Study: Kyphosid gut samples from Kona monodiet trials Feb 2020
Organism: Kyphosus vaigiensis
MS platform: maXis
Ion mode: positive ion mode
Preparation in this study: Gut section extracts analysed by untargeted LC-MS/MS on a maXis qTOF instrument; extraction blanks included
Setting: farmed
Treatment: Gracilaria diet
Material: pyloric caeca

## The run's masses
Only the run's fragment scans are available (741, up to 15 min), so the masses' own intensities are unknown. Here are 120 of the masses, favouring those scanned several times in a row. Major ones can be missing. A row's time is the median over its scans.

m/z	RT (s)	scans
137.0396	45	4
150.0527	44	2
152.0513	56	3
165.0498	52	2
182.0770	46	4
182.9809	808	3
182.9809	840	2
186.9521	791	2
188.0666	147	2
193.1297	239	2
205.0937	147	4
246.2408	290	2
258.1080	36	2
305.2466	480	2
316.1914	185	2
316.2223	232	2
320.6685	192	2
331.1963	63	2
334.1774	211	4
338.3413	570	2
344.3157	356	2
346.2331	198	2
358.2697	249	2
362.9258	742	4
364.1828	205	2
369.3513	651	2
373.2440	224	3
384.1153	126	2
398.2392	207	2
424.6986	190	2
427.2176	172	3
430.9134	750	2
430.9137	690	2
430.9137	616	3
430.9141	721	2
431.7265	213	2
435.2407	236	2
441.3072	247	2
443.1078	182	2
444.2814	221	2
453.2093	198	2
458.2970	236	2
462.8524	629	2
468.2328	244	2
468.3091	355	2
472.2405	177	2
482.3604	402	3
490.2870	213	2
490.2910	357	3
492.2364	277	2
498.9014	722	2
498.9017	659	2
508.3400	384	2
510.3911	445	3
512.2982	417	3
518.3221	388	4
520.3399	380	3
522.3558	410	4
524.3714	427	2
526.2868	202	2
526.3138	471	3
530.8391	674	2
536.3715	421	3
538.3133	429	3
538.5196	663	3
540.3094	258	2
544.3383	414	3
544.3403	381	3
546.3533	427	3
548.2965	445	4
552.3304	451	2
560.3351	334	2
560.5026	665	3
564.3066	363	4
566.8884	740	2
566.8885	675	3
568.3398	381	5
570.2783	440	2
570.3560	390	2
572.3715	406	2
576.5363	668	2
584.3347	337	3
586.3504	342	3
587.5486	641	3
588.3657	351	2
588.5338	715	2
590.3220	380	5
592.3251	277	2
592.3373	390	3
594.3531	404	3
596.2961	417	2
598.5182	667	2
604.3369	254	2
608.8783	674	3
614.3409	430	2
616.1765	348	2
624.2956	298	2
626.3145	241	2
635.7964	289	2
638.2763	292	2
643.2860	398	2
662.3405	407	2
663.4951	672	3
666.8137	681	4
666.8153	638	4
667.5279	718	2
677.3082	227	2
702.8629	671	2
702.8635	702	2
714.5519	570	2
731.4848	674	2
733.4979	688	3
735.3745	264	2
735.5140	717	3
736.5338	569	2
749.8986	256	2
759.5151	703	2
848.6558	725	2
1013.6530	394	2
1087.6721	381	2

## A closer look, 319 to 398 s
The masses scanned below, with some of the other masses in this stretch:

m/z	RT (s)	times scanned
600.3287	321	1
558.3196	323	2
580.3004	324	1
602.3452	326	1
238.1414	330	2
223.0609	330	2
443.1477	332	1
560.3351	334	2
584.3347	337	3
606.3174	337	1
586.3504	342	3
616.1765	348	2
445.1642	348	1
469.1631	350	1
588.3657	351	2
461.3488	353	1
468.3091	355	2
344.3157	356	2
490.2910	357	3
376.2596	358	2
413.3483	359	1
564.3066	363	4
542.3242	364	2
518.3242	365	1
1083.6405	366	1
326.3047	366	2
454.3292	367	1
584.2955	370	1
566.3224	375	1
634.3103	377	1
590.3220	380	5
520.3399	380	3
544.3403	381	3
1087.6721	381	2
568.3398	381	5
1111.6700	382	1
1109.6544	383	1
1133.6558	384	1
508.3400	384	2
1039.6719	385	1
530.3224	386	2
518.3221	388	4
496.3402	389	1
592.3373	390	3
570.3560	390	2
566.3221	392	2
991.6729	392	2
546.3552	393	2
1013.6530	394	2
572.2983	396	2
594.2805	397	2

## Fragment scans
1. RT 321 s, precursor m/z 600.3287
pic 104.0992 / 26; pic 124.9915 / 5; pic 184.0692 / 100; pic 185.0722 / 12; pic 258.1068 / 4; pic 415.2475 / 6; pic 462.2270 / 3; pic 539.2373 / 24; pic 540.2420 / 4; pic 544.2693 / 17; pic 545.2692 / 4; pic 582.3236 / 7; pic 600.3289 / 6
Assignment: Ion formula probably C30H51NO9P+.

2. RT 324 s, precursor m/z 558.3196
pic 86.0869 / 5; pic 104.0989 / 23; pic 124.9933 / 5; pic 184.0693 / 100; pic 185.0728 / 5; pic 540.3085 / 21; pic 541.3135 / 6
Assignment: Ion formula probably C28H49NO8P+. Another ion of the same compound would help confirm this.

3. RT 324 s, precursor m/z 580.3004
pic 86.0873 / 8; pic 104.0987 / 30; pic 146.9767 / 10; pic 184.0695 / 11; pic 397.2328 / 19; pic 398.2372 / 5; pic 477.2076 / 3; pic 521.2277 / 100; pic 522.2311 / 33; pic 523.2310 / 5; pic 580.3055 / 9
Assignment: Tentatively the lipid LPC 20:5;O (C28H48NO8P, [M+Na]+). (p = 0.52).
Peak formulas, by exact mass:
- 521.2277: C25H39NaO8P+ (loss of C3H9N)
- 580.3055: precursor

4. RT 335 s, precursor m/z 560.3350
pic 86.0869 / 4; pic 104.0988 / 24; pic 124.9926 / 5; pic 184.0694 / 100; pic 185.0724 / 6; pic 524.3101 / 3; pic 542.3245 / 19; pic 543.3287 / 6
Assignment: Ion formula C28H51NO8P+; adduct and structure open. This scan alone may not settle the call.

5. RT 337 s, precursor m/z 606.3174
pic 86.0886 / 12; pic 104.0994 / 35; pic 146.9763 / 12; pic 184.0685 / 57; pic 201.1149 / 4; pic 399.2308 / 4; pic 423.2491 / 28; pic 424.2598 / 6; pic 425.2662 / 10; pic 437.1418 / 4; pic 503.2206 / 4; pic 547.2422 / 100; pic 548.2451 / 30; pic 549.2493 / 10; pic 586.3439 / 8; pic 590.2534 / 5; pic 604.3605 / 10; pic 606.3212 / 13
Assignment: Ion formula probably C30H50NNaO8P+. Another ion of the same compound would help confirm this.

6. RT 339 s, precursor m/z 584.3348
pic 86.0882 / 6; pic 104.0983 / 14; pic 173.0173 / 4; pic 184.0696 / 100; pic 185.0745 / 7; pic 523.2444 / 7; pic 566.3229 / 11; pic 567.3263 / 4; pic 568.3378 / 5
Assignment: Ion formula probably C30H51NO8P+.

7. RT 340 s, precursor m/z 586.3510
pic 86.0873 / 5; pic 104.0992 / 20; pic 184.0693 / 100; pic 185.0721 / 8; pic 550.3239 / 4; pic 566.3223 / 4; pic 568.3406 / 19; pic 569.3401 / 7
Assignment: Ion formula C30H53NO8P+; adduct and structure open.

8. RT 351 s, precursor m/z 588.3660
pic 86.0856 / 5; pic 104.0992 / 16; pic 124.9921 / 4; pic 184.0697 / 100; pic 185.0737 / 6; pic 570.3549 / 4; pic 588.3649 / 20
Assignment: Ion formula probably C30H55NO8P+.

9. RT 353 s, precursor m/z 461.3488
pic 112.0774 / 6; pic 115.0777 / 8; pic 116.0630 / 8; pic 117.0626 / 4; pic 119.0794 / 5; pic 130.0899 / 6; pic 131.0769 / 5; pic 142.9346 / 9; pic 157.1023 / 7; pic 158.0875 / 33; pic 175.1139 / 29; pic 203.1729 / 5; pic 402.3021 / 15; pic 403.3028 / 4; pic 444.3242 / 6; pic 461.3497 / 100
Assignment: Ion formula C26H45N4O3+; adduct and structure open.

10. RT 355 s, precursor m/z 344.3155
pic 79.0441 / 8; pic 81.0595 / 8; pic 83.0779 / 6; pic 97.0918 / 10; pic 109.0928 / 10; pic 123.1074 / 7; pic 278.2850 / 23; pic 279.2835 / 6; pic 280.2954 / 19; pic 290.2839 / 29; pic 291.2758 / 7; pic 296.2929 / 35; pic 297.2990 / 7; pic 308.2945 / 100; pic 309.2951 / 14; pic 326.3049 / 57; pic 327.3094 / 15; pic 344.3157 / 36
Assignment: Ion formula probably C20H42NO3+. This spectrum alone may not be enough to confirm it. (p = 0.61).
Peak formulas, by exact mass:
- 278.2850: C19H36N+
- 290.2839: C20H36N+ (loss of 3 H2O)
- 308.2945: C20H38NO+ (loss of 2 H2O)
- 326.3049: C20H40NO2+ (loss of H2O)
- 344.3157: precursor

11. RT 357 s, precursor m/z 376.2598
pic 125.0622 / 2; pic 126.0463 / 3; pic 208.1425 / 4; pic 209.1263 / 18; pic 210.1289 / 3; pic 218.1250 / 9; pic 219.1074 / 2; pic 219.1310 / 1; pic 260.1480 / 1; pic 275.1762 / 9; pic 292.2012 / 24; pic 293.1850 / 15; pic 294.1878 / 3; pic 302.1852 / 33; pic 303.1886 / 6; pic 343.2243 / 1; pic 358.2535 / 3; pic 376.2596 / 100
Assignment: [M+H]+ of C21H33N3O3; best candidate, uncertain: CC(C)(C)C(=O)Nc1cc(NC(=O)C(C)(C)C)cc(NC(=O)C(C)(C)C)c1. (p = 0.70).
Chance of each structure for C21H33N3O3 [M+H]+:
- CC(C)(C)C(=O)Nc1cc(NC(=O)C(C)(C)C)cc(NC(=O)C(C)(C)C)c1, p=0.70
- not listed, p=0.30
Peak formulas, by exact mass:
- 275.1762: C16H23N2O2+ (loss of C5H11NO)
- 292.2012: C16H26N3O2+ (loss of C5H8O)
- 293.1850: C16H25N2O3+ (loss of C5H9N)
- 302.1852: C17H24N3O2+ (loss of C4H10O)
- 376.2596: precursor

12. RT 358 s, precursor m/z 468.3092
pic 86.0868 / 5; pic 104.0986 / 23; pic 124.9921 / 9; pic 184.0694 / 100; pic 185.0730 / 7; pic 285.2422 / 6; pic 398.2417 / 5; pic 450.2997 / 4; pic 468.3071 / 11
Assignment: Ion formula C22H47NO7P+; adduct and structure open. This scan alone may not settle the call.

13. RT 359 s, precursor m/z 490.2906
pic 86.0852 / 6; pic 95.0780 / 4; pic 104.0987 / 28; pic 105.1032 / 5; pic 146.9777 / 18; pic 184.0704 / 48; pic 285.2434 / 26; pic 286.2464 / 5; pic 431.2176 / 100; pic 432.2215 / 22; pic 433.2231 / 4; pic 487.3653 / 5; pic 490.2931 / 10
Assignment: Tentatively the lipid LPC 14:0 (C22H46NO7P, [M+Na]+). (p = 0.59).
Peak formulas, by exact mass:
- 285.2434: C17H33O3+
- 431.2176: C19H37NaO7P+ (loss of C3H9N)
- 490.2931: precursor

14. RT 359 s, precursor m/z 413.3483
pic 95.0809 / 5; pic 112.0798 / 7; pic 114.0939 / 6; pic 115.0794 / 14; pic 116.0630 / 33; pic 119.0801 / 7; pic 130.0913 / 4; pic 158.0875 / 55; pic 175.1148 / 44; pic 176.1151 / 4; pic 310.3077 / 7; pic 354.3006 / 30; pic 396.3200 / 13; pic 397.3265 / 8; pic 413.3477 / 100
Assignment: Ion formula C22H45N4O3+; adduct and structure open.

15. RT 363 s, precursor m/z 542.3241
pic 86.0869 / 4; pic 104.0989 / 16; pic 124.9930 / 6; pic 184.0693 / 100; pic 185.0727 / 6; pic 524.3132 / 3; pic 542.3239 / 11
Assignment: Ion formula C28H49NO7P+; adduct and structure open.

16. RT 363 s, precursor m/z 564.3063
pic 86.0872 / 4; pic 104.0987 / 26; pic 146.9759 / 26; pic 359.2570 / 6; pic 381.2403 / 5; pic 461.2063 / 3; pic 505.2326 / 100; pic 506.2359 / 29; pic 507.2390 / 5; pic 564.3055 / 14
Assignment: Probably LPC 20:5, C28H48NO7P, as [M+Na]+. (p = 0.81).
Peak formulas, by exact mass:
- 505.2326: C25H39NaO7P+ (loss of C3H9N)
- 564.3055: precursor

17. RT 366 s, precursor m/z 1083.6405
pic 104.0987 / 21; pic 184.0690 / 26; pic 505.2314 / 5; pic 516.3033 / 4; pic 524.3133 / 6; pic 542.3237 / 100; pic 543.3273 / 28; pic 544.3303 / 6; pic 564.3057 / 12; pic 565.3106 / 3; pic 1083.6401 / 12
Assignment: Appears at about the same time as scan 16, and together they fit one molecule, C28H48NO7P, as [M+Na]+ there and [2M+H]+ here. The ion is then C56H97N2O14P2+.

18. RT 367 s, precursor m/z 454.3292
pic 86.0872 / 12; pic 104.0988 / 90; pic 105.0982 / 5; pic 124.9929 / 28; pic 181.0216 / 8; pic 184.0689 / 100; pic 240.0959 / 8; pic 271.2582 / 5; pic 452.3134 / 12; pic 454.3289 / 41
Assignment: Ion formula probably C22H49NO6P+. Much of the strong signal is not assigned to this ion.

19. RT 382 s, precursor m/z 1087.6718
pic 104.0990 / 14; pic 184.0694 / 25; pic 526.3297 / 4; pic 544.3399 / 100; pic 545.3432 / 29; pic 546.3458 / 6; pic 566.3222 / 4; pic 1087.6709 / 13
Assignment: Ion formula C56H101N2O14P2+; adduct and structure open. Much of the strong signal is not assigned to this ion.

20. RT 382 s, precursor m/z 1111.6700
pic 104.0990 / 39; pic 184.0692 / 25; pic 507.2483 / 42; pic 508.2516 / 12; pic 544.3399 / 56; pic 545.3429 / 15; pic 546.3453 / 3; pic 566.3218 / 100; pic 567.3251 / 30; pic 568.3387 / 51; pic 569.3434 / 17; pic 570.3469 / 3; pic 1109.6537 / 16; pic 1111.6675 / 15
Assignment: Ion formula probably C58H101N2O14P2+. Another ion of the same compound would help confirm this. Much of the strong signal is not assigned to this ion.

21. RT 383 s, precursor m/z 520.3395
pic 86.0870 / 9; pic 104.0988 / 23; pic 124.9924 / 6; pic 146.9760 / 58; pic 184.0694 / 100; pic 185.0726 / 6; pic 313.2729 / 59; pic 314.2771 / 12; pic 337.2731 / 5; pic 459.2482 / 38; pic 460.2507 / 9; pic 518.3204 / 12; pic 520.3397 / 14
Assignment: Ion formula C26H51NO7P+; adduct and structure open.

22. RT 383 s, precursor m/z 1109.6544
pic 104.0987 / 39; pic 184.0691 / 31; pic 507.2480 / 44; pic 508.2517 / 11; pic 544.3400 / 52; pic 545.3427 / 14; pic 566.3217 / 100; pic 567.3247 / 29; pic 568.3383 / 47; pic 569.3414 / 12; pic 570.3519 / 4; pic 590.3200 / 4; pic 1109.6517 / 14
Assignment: Ion formula probably C56H100N2NaO14P2+. Much of the strong signal is not assigned to this ion.

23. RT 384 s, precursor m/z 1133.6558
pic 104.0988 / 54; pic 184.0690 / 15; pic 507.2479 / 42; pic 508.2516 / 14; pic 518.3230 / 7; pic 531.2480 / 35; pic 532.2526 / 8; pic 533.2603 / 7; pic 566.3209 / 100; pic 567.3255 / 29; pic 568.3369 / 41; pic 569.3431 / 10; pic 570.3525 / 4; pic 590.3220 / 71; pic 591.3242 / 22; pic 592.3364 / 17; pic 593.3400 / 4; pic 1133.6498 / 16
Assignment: Ion formula probably C58H100N2NaO14P2+. Another ion of the same compound would help confirm this. Much of the strong signal is not assigned to this ion.

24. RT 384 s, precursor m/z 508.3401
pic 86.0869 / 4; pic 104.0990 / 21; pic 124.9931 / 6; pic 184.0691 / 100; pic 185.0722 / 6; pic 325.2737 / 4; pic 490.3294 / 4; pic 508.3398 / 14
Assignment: Ion formula C25H51NO7P+; adduct and structure open.

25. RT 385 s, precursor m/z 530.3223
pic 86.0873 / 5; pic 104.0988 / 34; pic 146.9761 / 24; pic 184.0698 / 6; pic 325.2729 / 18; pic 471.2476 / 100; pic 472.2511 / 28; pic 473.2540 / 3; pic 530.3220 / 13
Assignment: Probably LPC 17:1, C25H50NO7P, as [M+Na]+. (p = 0.80).
Peak formulas, by exact mass:
- 471.2476: C22H41NaO7P+ (loss of C3H9N)
- 530.3220: precursor

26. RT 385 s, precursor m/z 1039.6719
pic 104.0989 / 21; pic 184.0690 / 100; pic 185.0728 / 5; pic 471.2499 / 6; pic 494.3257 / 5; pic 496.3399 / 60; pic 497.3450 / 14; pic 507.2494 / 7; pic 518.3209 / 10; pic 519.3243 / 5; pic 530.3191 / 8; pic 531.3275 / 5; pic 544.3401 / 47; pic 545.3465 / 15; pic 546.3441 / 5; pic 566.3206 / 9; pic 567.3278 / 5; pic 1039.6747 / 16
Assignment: Probably LPC 18:2, C26H50NO7P, as [2M+H]+. Another ion of the same compound would help confirm this. (p = 0.71)

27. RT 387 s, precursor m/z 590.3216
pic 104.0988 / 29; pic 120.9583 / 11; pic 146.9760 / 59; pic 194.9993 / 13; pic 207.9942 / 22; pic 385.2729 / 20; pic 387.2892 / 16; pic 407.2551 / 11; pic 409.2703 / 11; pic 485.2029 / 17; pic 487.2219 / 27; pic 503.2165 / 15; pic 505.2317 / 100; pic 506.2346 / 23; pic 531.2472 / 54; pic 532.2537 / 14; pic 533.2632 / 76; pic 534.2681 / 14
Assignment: Tentatively the lipid LPC 22:6 (C30H50NO7P, [M+Na]+). (p = 0.61).
Peak formulas, by exact mass:
- 487.2219: C25H37NaO6P+ (loss of C5H13NO)
- 503.2165: C25H37NaO7P+ (loss of C5H13N)
- 505.2317: C25H39NaO7P+ (loss of C5H11N)
- 531.2472: C27H41NaO7P+ (loss of C3H9N)
- 532.2537: C27H42NaO7P+•
- 533.2632: C27H43NaO7P+ (loss of C3H7N)

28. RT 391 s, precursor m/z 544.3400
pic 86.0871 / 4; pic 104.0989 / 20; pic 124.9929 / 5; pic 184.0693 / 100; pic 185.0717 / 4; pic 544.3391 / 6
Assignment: Ion formula probably C28H51NO7P+. Another ion of the same compound would help confirm this.

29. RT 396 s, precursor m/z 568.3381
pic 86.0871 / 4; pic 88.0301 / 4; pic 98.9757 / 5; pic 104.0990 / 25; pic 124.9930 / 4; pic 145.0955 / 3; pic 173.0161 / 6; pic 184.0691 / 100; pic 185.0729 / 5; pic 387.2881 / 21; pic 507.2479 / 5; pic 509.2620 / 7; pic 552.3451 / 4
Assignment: Appears at about the same time as scan 27, and the two masses fit one molecule, C30H50NO7P, as [M+Na]+ there and [M+H]+ here. That would make the ion C30H51NO7P+.

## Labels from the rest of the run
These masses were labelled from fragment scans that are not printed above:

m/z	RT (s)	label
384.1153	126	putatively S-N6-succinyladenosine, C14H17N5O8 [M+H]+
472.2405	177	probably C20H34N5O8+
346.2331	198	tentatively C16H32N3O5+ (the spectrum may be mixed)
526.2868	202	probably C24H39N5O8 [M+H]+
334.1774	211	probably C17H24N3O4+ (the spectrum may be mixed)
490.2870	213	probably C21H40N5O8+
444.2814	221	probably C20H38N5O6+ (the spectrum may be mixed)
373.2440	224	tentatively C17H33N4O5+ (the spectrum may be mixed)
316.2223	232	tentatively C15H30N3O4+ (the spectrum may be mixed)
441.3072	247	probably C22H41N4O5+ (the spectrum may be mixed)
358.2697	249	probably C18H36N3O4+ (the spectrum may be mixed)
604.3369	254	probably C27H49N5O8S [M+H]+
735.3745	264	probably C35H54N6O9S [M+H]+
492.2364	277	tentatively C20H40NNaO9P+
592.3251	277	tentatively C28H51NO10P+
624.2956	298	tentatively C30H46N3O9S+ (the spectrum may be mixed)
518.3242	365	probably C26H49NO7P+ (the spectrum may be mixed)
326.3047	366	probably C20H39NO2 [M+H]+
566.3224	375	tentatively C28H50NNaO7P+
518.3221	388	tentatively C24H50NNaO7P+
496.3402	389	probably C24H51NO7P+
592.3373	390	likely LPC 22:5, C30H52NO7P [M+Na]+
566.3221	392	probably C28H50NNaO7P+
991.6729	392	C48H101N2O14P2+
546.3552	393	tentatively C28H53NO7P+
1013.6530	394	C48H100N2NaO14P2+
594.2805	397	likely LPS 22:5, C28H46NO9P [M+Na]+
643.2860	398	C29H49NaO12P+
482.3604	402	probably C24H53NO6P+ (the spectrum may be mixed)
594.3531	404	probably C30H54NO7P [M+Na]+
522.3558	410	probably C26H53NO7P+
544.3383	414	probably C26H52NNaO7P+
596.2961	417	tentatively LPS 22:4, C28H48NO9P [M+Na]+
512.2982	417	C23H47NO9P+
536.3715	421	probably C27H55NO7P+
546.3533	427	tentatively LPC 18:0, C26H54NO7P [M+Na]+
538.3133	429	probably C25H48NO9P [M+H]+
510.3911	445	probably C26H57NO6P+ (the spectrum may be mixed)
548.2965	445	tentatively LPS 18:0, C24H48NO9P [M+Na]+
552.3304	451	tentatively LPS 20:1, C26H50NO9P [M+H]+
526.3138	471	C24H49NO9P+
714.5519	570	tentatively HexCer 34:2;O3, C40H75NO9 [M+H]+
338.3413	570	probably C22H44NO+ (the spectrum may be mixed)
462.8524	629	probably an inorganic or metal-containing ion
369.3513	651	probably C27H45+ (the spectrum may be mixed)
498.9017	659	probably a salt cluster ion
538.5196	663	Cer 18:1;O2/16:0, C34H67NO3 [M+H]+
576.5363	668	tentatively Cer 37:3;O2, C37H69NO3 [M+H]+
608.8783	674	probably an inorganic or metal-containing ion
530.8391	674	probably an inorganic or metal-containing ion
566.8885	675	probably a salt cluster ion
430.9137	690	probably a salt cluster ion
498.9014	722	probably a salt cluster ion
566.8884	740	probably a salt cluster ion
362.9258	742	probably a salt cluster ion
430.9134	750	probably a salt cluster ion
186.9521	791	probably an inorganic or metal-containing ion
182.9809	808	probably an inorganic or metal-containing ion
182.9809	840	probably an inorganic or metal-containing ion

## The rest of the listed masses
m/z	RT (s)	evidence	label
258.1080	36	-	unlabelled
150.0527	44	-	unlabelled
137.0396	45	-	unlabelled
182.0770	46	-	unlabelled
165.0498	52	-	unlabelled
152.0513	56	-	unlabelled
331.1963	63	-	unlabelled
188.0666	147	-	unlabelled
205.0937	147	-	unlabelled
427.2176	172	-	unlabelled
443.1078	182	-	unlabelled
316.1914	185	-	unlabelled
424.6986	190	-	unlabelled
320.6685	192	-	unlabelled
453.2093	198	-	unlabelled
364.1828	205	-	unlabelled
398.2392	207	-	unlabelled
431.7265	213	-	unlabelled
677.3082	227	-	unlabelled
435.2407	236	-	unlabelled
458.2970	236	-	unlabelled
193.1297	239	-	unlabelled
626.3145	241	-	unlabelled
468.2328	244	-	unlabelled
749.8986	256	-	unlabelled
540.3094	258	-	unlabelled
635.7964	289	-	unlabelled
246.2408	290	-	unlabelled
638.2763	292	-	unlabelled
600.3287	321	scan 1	tentatively C30H51NO9P+
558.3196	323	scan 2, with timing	probably [M+H]+ of the molecule that gives 580.3004 (tentatively LPC 20:5;O)
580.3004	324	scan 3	tentatively LPC 20:5;O, C28H48NO8P [M+Na]+
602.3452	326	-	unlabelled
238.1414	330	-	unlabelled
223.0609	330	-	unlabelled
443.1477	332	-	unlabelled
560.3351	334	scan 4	probably C28H51NO8P+
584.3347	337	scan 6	tentatively C30H51NO8P+
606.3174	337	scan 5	tentatively C30H50NNaO8P+
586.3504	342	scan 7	probably C30H53NO8P+
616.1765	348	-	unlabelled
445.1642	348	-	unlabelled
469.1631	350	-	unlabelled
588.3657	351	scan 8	tentatively C30H55NO8P+
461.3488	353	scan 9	probably C26H45N4O3+
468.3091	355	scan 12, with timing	probably [M+H]+ of the molecule that gives 490.2910 (tentatively LPC 14:0)
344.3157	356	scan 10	tentatively C20H42NO3+
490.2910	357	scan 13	tentatively LPC 14:0, C22H46NO7P [M+Na]+
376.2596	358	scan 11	tentatively CC(C)(C)C(=O)Nc1cc(NC(=O)C(C)(C)C)cc(NC(=O)C(C)(C)C)c1, C21H33N3O3 [M+H]+, usually a lab contaminant
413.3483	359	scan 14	probably C22H45N4O3+
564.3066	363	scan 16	likely LPC 20:5, C28H48NO7P [M+Na]+
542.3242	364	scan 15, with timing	probably [M+H]+ of the molecule that gives 564.3066 (likely LPC 20:5)
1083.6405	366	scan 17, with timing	probably [2M+H]+ of the molecule that gives 564.3066 (likely LPC 20:5)
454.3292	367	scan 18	tentatively C22H49NO6P+ (the spectrum may be mixed)
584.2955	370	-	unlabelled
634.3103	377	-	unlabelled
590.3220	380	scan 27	tentatively LPC 22:6, C30H50NO7P [M+Na]+
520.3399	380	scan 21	probably C26H51NO7P+
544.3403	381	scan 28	tentatively C28H51NO7P+
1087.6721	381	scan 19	probably C56H101N2O14P2+ (the spectrum may be mixed)
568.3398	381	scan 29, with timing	probably [M+H]+ of the molecule that gives 590.3220 (tentatively LPC 22:6)
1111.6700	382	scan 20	tentatively C58H101N2O14P2+ (the spectrum may be mixed)
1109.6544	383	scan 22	tentatively C56H100N2NaO14P2+ (the spectrum may be mixed)
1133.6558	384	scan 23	tentatively C58H100N2NaO14P2+ (the spectrum may be mixed)
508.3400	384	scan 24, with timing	probably [M+H]+ of the molecule that gives 530.3224 (likely LPC 17:1)
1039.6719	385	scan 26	likely LPC 18:2, C26H50NO7P [2M+H]+
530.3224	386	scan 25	likely LPC 17:1, C25H50NO7P [M+Na]+
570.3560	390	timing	probably [M+H]+ of the molecule that gives 592.3373 (likely LPC 22:5)
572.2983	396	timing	probably [M+H]+ of the molecule that gives 594.2805 (likely LPS 22:5)
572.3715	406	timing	probably [M+H]+ of the molecule that gives 594.3531 (C30H54NO7P)
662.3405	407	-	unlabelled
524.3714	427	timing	probably [M+H]+ of the molecule that gives 546.3533 (tentatively LPC 18:0)
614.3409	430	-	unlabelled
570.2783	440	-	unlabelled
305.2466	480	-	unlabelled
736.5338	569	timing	probably [M+Na]+ of the molecule that gives 714.5519 (tentatively HexCer 34:2;O3)
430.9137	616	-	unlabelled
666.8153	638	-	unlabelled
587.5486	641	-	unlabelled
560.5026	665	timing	probably [M+Na]+ of the molecule that gives 538.5196 (Cer 18:1;O2/16:0)
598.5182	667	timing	probably [M+Na]+ of the molecule that gives 576.5363 (tentatively Cer 37:3;O2)
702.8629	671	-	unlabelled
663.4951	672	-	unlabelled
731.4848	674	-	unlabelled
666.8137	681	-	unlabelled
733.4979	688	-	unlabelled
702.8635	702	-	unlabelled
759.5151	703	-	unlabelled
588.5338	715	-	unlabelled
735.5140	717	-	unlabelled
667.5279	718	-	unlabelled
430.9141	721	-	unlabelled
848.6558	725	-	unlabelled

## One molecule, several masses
- At 324 s, 2 masses probably come from one molecule, tentatively LPC 20:5;O (C28H48NO8P): 580.3004 [M+Na]+ and 558.3196 [M+H]+.
- At 357 s, 2 masses probably come from one molecule, tentatively LPC 14:0 (C22H46NO7P): 490.2910 [M+Na]+ and 468.3091 [M+H]+.
- At 363 s, 3 masses probably come from one molecule, likely LPC 20:5 (C28H48NO7P): 564.3066 [M+Na]+, 542.3242 [M+H]+ and 1083.6405 [2M+H]+.
- At 380 s, 2 masses probably come from one molecule, tentatively LPC 22:6 (C30H50NO7P): 590.3220 [M+Na]+ and 568.3398 [M+H]+.
- At 386 s, 2 masses probably come from one molecule, likely LPC 17:1 (C25H50NO7P): 530.3224 [M+Na]+ and 508.3400 [M+H]+.
- At 390 s, 2 masses probably come from one molecule, likely LPC 22:5 (C30H52NO7P): 592.3373 [M+Na]+ and 570.3560 [M+H]+.
- At 397 s, 2 masses probably come from one molecule, likely LPS 22:5 (C28H46NO9P): 594.2805 [M+Na]+ and 572.2983 [M+H]+.
- At 404 s, 2 masses probably come from one molecule, C30H54NO7P: 594.3531 [M+Na]+ and 572.3715 [M+H]+.
- At 427 s, 2 masses probably come from one molecule, tentatively LPC 18:0 (C26H54NO7P): 546.3533 [M+Na]+ and 524.3714 [M+H]+.
- At 570 s, 2 masses probably come from one molecule, tentatively HexCer 34:2;O3 (C40H75NO9): 714.5519 [M+H]+ and 736.5338 [M+Na]+.
- At 663 s, 2 masses probably come from one molecule, Cer 18:1;O2/16:0 (C34H67NO3): 538.5196 [M+H]+ and 560.5026 [M+Na]+.
- At 668 s, 2 masses probably come from one molecule, tentatively Cer 37:3;O2 (C37H69NO3): 576.5363 [M+H]+ and 598.5182 [M+Na]+.